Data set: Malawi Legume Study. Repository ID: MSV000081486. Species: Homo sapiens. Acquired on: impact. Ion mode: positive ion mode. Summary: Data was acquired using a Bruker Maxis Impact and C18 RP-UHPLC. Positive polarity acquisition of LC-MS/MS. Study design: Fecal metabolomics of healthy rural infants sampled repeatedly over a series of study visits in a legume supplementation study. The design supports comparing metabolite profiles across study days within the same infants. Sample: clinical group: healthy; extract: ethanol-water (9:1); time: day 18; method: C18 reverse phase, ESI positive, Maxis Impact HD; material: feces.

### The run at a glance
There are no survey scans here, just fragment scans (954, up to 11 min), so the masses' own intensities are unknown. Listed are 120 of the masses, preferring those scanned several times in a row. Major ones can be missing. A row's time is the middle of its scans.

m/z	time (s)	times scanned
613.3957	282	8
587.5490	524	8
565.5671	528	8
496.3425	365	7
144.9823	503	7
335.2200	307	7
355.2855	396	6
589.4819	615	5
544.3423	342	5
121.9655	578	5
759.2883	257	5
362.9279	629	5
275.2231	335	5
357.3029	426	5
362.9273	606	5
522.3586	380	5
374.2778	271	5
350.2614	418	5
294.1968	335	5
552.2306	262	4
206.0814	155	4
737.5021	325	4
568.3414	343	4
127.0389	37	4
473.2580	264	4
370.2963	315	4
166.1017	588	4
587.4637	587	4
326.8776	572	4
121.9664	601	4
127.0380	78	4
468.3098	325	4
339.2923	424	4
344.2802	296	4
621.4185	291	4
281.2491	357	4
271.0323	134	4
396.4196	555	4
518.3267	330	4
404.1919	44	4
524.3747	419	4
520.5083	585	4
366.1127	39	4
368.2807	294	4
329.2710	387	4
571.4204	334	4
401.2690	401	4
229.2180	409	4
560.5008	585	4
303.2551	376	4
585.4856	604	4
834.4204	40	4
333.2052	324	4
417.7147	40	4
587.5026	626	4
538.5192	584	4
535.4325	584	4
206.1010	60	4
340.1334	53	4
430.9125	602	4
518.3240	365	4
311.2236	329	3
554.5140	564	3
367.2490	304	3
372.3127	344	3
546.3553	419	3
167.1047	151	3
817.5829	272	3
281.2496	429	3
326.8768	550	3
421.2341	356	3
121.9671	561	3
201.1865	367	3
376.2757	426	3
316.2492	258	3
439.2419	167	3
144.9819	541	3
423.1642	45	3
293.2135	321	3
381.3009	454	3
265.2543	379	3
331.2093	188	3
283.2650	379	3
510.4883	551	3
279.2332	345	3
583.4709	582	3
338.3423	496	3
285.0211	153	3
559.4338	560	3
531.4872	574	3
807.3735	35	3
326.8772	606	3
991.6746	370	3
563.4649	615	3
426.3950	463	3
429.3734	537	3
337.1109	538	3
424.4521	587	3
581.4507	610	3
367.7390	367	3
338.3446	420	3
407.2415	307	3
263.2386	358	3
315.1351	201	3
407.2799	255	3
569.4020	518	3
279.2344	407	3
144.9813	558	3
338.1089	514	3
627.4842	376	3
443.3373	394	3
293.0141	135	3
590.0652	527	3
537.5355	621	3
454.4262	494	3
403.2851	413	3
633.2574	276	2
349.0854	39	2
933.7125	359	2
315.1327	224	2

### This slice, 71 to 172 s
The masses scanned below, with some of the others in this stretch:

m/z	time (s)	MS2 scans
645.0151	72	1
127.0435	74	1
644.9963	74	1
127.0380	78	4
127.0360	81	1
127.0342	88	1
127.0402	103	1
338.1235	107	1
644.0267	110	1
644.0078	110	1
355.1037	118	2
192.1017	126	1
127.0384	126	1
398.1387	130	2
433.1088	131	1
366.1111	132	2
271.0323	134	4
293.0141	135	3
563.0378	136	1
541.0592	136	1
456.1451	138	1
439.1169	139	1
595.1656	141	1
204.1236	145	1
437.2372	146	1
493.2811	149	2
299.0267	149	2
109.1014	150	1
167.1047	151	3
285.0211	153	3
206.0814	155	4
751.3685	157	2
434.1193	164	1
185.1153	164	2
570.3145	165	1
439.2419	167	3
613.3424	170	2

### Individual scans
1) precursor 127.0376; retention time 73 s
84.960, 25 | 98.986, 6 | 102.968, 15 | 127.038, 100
Likely inorganic or metal-containing ion. A better scan would help confirm this.

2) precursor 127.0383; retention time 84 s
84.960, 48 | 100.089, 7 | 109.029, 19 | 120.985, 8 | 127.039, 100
Ion formula probably C6H7O3+. A better scan would help confirm this.

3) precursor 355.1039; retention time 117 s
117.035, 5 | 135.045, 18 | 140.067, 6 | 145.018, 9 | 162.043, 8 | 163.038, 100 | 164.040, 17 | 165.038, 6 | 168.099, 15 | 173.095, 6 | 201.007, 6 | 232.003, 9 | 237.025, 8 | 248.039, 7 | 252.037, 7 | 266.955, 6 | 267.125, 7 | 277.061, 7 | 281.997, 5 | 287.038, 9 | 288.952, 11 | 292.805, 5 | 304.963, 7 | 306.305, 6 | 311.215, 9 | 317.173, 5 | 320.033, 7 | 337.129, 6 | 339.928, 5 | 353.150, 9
Composition C16H19O9+; not identified further.

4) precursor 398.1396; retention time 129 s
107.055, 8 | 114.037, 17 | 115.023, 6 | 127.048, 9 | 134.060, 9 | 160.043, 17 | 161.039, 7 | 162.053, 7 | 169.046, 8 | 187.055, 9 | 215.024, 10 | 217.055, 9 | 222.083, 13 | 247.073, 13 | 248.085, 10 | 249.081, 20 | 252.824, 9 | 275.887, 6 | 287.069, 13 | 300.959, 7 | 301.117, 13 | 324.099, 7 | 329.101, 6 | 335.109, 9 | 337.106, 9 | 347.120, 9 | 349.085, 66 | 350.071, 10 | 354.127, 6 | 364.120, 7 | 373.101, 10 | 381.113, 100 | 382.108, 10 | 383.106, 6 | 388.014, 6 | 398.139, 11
Precursor loses NH3 to 381.113. No formula scored well. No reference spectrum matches.

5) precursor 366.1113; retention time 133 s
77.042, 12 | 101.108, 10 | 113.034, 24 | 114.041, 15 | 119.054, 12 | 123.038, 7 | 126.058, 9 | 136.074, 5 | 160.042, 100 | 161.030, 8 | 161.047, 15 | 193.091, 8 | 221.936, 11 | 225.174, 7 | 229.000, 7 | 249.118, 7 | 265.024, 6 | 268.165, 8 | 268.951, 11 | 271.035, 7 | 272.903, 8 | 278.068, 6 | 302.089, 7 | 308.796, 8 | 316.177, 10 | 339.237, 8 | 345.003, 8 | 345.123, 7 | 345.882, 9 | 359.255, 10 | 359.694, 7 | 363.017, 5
Ion formula probably C16H20N3O5S+.
Peak assignments:
160.042 C6H10NO2S+
119.054 C5H11OS+
113.034 C4H5N2O2+
101.108 C5H13N2+
77.042 C3H9S+
Structure candidates for C16H19N3O5S [M+H]+, most likely first:
Amoxicillin, CC1(C)SC2C(NC(=O)C(N)c3ccc(O)cc3)C(=O)N2C1C(=O)O: 12%
other: 88%

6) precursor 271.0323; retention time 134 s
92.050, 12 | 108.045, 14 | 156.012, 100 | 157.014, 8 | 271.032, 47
C9H10N4O2S2, seen as [M+H]+. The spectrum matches sulfamethizole, Cc1nnc(NS(=O)(=O)c2ccc(N)cc2)s1 (MSI level 2). A positional isomer or stereoisomer could give the same spectrum.
Peak assignments:
271.032 C9H11N4O2S2+ precursor
156.012 C6H6NO2S+ (piece *S(=O)(=O)c1ccc(N)cc1)
108.045 C6H6NO+
92.050 C6H6N+ (piece *c1ccc(N)cc1)

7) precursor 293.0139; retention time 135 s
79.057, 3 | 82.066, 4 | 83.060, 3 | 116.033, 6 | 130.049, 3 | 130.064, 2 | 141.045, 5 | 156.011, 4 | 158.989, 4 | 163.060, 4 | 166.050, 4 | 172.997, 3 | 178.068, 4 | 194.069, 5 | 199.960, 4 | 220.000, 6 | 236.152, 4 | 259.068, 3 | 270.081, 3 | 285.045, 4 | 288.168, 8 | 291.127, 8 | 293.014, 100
Appears at about the same time as scan 6, and the two masses fit one molecule, C9H10N4O2S2, as [M+H]+ there and [M+Na]+ here. That would make the ion C9H10N4NaO2S2+.
Peak assignments:
293.014 C9H10N4NaO2S2+ precursor
172.997 C4H5N4S2+
163.060 C5H8N4NaO+
130.064 C7H9NNa+
82.066 C5H8N+

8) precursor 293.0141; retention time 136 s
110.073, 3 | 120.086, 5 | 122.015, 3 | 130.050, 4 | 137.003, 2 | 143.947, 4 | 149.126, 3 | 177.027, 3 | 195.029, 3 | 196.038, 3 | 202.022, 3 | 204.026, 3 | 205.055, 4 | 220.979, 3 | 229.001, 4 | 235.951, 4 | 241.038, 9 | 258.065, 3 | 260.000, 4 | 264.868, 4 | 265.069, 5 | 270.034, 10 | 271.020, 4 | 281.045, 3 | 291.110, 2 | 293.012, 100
Elutes with scan 6, and the two masses fit one molecule, C9H10N4O2S2, as [M+H]+ there and [M+Na]+ here. That would make the ion C9H10N4NaO2S2+.

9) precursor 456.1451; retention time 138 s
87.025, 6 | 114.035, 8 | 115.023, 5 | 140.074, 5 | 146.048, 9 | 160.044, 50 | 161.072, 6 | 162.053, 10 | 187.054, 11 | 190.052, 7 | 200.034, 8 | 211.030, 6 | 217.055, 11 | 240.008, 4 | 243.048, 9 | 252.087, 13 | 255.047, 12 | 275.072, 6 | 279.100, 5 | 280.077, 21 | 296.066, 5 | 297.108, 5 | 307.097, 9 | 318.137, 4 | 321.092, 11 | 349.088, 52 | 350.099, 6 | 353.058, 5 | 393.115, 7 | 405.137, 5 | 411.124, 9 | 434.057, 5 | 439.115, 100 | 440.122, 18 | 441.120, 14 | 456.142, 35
Ion formula probably C19H26N3O8S+. A better scan would help confirm this.
Peak assignments:
456.142 C19H26N3O8S+ precursor
439.115 C19H23N2O8S+
411.124 C18H23N2O7S+
393.115 C18H21N2O6S+
350.099 C15H16N3O7+
349.088 C16H17N2O5S+
255.047 C10H11N2O4S+
240.008 C8H6N3O4S+
217.055 C9H13O4S+
161.072 C9H9N2O+
160.044 C6H10NO2S+
115.023 C5H7OS+

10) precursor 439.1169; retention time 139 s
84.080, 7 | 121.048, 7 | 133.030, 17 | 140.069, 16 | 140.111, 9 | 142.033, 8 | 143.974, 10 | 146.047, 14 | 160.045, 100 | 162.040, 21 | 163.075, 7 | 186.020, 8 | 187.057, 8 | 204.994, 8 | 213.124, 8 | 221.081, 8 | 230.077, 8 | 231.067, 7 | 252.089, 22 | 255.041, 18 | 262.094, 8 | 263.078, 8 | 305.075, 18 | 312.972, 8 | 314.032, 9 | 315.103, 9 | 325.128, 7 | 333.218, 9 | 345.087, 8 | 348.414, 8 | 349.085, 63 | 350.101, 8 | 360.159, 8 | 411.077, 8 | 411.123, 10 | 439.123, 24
Precursor loses CO to 411.123. By mass alone: 84.080 C5H10N+. No formula scored well. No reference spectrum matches.

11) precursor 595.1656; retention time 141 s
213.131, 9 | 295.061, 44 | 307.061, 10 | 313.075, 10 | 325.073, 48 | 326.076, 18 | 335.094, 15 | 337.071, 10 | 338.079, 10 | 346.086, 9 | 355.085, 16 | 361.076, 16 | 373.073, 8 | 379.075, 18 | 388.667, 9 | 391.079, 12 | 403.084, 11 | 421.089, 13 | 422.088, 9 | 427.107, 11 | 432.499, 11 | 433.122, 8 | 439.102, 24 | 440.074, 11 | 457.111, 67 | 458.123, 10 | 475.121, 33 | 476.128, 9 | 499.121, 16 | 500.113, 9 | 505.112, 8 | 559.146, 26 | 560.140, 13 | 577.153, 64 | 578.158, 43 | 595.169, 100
[M+H]+ of C27H30O15. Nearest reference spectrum Vicenin 2, O=c1cc(-c2ccc(O)cc2)oc2c(C3OC(CO)C(O)C(O)C3O)c(O)c(C3OC(CO)C(O)C(O)C3O)c(O)c12; the fit is partial, so an isomer is as likely.
Peak assignments:
595.169 C27H31O15+ precursor
577.153 C27H29O14+
559.146 C27H27O13+
499.121 C25H23O11+
475.121 C23H23O11+
457.111 C23H21O10+
379.075 C10H19O15+
337.071 C19H13O6+
335.094 C20H15O5+
325.073 C18H13O6+
307.061 C18H11O5+
295.061 C17H11O5+

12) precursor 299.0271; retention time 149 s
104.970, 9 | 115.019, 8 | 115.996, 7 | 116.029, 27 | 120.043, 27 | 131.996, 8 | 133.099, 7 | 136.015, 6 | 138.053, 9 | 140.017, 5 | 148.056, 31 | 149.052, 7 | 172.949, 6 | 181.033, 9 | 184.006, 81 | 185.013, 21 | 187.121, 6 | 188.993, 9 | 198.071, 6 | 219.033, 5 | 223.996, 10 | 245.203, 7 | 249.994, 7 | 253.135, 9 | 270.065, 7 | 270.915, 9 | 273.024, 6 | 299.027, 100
Ion C10H11N4O3S2+, likely [M+H]+ of C10H10N4O3S2; structure open.
Peak assignments:
299.027 C10H11N4O3S2+ precursor
223.996 C8H6N3OS2+
219.033 C9H7N4OS+
184.006 C7H6NO3S+
172.949 C4HN2O2S2+
140.017 C6H6NOS+
116.029 C3H6N3S+
Structure candidates for C10H10N4O3S2 [M+H]+, most likely first:
Cc1nnc(NS(=O)(=O)c2ccc(NC=O)cc2)s1 (in silico): 14%
4-[(5-methyl-1,3,4-thiadiazol-2-yl)sulfamoyl]benzamide, Cc1nnc(NS(=O)(=O)c2ccc(C(N)=O)cc2)s1: 11%
other: 75%

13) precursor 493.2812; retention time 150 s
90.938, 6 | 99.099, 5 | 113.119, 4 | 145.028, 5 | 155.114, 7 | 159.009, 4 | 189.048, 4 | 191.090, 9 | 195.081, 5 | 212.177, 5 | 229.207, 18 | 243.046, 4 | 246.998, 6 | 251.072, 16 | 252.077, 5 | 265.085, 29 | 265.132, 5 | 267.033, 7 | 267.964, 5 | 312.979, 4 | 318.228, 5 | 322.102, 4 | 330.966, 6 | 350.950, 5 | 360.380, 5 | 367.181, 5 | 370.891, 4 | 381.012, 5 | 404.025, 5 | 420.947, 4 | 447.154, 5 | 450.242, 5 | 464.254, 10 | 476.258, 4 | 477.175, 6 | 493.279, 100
Tentatively O=C1C2c3cc(ccc3OC2c2ccc(O)cc2)C2CC(O)=NCCCN1CCCCNCCCN2 or a related isomer (C28H36N4O4, [M+H]+). A better scan would help confirm this.
Peak assignments:
493.279 C28H37N4O4+ precursor
476.258 C28H34N3O4+
464.254 C27H34N3O4+
450.242 C26H32N3O4+
265.085 C17H13O3+
251.072 C16H11O3+
212.177 C11H22N3O+
195.081 C14H11O+
Structure candidates for C28H36N4O4 [M+H]+, most likely first:
O=C1C2c3cc(ccc3OC2c2ccc(O)cc2)C2CC(O)=NCCCN1CCCCNCCCN2: 30%
O=C1CC2NCCCCNCCCN(CCCN1)C(=O)C1c3cc2ccc3OC1c1ccc(O)cc1: 7%
O=C1CC2NCCCNCCCCN(CCCN1)C(=O)C=Cc1ccc(O)c(c1)Oc1ccc2cc1: 6%
O=C1CC2NCCCNCCCCN(CCCN1)C(=O)C1c3c(cccc32)OC1c1ccc(O)cc1: 5%
other: 52%

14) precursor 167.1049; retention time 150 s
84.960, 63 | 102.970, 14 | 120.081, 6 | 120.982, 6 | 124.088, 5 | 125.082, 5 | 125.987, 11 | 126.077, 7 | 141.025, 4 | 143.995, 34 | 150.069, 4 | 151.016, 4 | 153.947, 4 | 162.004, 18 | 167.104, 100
Likely inorganic or metal-containing ion. A better scan would help confirm this.

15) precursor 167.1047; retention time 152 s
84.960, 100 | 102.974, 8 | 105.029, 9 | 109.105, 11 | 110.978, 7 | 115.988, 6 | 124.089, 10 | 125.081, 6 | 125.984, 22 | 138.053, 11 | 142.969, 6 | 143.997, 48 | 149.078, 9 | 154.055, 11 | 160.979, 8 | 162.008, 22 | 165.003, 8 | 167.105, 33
Likely inorganic or metal-containing ion. A better scan would help confirm this.

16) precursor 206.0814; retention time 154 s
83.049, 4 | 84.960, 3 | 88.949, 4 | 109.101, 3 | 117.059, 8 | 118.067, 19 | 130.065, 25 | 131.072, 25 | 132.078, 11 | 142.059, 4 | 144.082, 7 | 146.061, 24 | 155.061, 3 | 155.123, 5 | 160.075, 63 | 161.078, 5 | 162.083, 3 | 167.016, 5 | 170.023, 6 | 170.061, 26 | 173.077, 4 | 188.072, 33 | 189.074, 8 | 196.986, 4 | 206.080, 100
[M+H]+ of C11H11NO3, probably Indolelactic acid, O=C(O)C(O)Cc1c[nH]c2ccccc12.
Peak assignments:
206.080 C11H12NO3+ precursor
188.072 C11H10NO2+
170.061 C11H8NO+
146.061 C9H8NO+
144.082 C10H10N+
130.065 C9H8N+ indolylmethyl (quinolinium)
118.067 C8H8N+ (piece *c1c[nH]c2ccccc12)
83.049 C5H7O+
Structure candidates for C11H11NO3 [M+H]+, most likely first:
Indolelactic acid, O=C(O)C(O)Cc1c[nH]c2ccccc12: 88%
other: 12%

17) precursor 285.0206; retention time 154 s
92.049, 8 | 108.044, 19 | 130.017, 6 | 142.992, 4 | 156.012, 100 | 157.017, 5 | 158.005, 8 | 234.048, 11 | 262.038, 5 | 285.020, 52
[M+H]+ of C10H9ClN4O2S; best candidate, uncertain: Sulfachloropyridazine, Nc1ccc(S(=O)(=O)Nc2ccc(Cl)nn2)cc1. Class: Benzene and substituted derivatives.
Peak assignments:
285.020 C10H10ClN4O2S+ precursor
156.012 C6H6NO2S+
130.017 C4H5ClN3+
108.044 C6H6NO+
92.049 C6H6N+
Structure candidates for C10H9ClN4O2S [M+H]+, most likely first:
Sulfachloropyridazine, Nc1ccc(S(=O)(=O)Nc2ccc(Cl)nn2)cc1: 58%
Sulfaclozine, Nc1ccc(S(=O)(=O)Nc2cncc(Cl)n2)cc1: 35%
sulfachlorpyrazine, Nc1ccc(S(=O)(=O)Nc2cnc(Cl)cn2)cc1: 4%
other: 3%

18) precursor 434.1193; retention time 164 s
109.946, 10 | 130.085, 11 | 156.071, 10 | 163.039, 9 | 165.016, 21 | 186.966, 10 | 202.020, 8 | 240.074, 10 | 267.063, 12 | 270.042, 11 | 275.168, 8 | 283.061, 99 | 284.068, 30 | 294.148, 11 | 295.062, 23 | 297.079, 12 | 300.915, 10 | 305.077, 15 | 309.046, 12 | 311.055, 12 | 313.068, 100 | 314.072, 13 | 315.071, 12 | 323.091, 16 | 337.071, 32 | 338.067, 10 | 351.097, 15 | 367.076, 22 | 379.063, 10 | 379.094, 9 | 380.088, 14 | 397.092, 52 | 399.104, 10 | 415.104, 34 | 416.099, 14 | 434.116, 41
Precursor loses 3 H2O to 380.088, C5H7NO3 to 305.077. No formula scored well. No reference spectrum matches.

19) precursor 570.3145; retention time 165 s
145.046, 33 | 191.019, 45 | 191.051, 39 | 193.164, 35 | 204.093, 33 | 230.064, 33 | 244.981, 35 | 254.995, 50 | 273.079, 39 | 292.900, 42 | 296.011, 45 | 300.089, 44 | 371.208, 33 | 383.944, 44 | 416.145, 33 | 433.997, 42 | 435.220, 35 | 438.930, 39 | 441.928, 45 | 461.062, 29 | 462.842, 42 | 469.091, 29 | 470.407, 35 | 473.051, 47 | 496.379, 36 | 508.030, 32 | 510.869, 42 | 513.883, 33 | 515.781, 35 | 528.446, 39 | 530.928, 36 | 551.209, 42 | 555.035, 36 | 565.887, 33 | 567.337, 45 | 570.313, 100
Ion formula probably C26H44N5O9+. Another ion of the same compound would help confirm this.

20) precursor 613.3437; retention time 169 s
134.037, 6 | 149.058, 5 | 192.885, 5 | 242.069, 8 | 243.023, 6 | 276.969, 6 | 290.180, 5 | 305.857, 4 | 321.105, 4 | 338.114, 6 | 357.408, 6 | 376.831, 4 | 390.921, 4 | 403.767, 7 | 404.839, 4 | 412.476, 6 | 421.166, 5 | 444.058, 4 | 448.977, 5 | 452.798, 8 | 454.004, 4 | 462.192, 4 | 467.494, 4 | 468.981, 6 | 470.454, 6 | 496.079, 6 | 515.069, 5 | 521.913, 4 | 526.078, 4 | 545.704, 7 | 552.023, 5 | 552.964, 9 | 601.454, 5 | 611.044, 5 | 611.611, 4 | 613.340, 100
Composition C26H54NaO14+; not identified further. Another ion of the same compound would help confirm this.

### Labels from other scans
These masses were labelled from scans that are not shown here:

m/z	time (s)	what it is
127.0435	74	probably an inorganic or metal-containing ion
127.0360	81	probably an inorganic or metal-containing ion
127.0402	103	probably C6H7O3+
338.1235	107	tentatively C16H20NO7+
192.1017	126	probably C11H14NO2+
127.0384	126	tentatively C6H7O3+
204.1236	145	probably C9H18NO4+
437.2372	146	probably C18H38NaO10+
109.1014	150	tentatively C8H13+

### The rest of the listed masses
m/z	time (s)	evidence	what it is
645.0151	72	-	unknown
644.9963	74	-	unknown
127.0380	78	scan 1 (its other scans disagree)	probably an inorganic or metal-containing ion
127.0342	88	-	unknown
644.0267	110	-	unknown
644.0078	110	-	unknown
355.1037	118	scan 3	probably C16H19O9+
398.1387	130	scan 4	unknown
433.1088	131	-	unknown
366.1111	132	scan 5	tentatively C16H20N3O5S+
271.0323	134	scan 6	putatively sulfamethizole, C9H10N4O2S2 [M+H]+, often an added standard
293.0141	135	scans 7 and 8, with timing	probably [M+Na]+ of the molecule that gives 271.0323 (putatively sulfamethizole), often an added standard
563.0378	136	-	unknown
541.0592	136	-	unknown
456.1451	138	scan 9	tentatively C19H26N3O8S+
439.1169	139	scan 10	unknown
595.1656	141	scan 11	tentatively Vicenin 2 or an isomer, C27H30O15 [M+H]+
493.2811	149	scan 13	tentatively O=C1C2c3cc(ccc3OC2c2ccc(O)cc2)C2CC(O)=NCCCN1CCCCNCCCN2 or an isomer, C28H36N4O4 [M+H]+
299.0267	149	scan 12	probably C10H10N4O3S2 [M+H]+
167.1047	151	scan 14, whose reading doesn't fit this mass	unknown
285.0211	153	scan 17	tentatively Sulfachloropyridazine, C10H9ClN4O2S [M+H]+, often an added standard
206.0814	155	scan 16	likely Indolelactic acid, C11H11NO3 [M+H]+
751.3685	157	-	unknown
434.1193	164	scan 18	unknown
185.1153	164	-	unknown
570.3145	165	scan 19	tentatively C26H44N5O9+
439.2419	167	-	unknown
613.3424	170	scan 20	probably C26H54NaO14+

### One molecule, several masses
- At 134 s, 2 masses probably come from one molecule, putatively sulfamethizole (C9H10N4O2S2), often an added standard: 271.0323 [M+H]+ and 293.0141 [M+Na]+.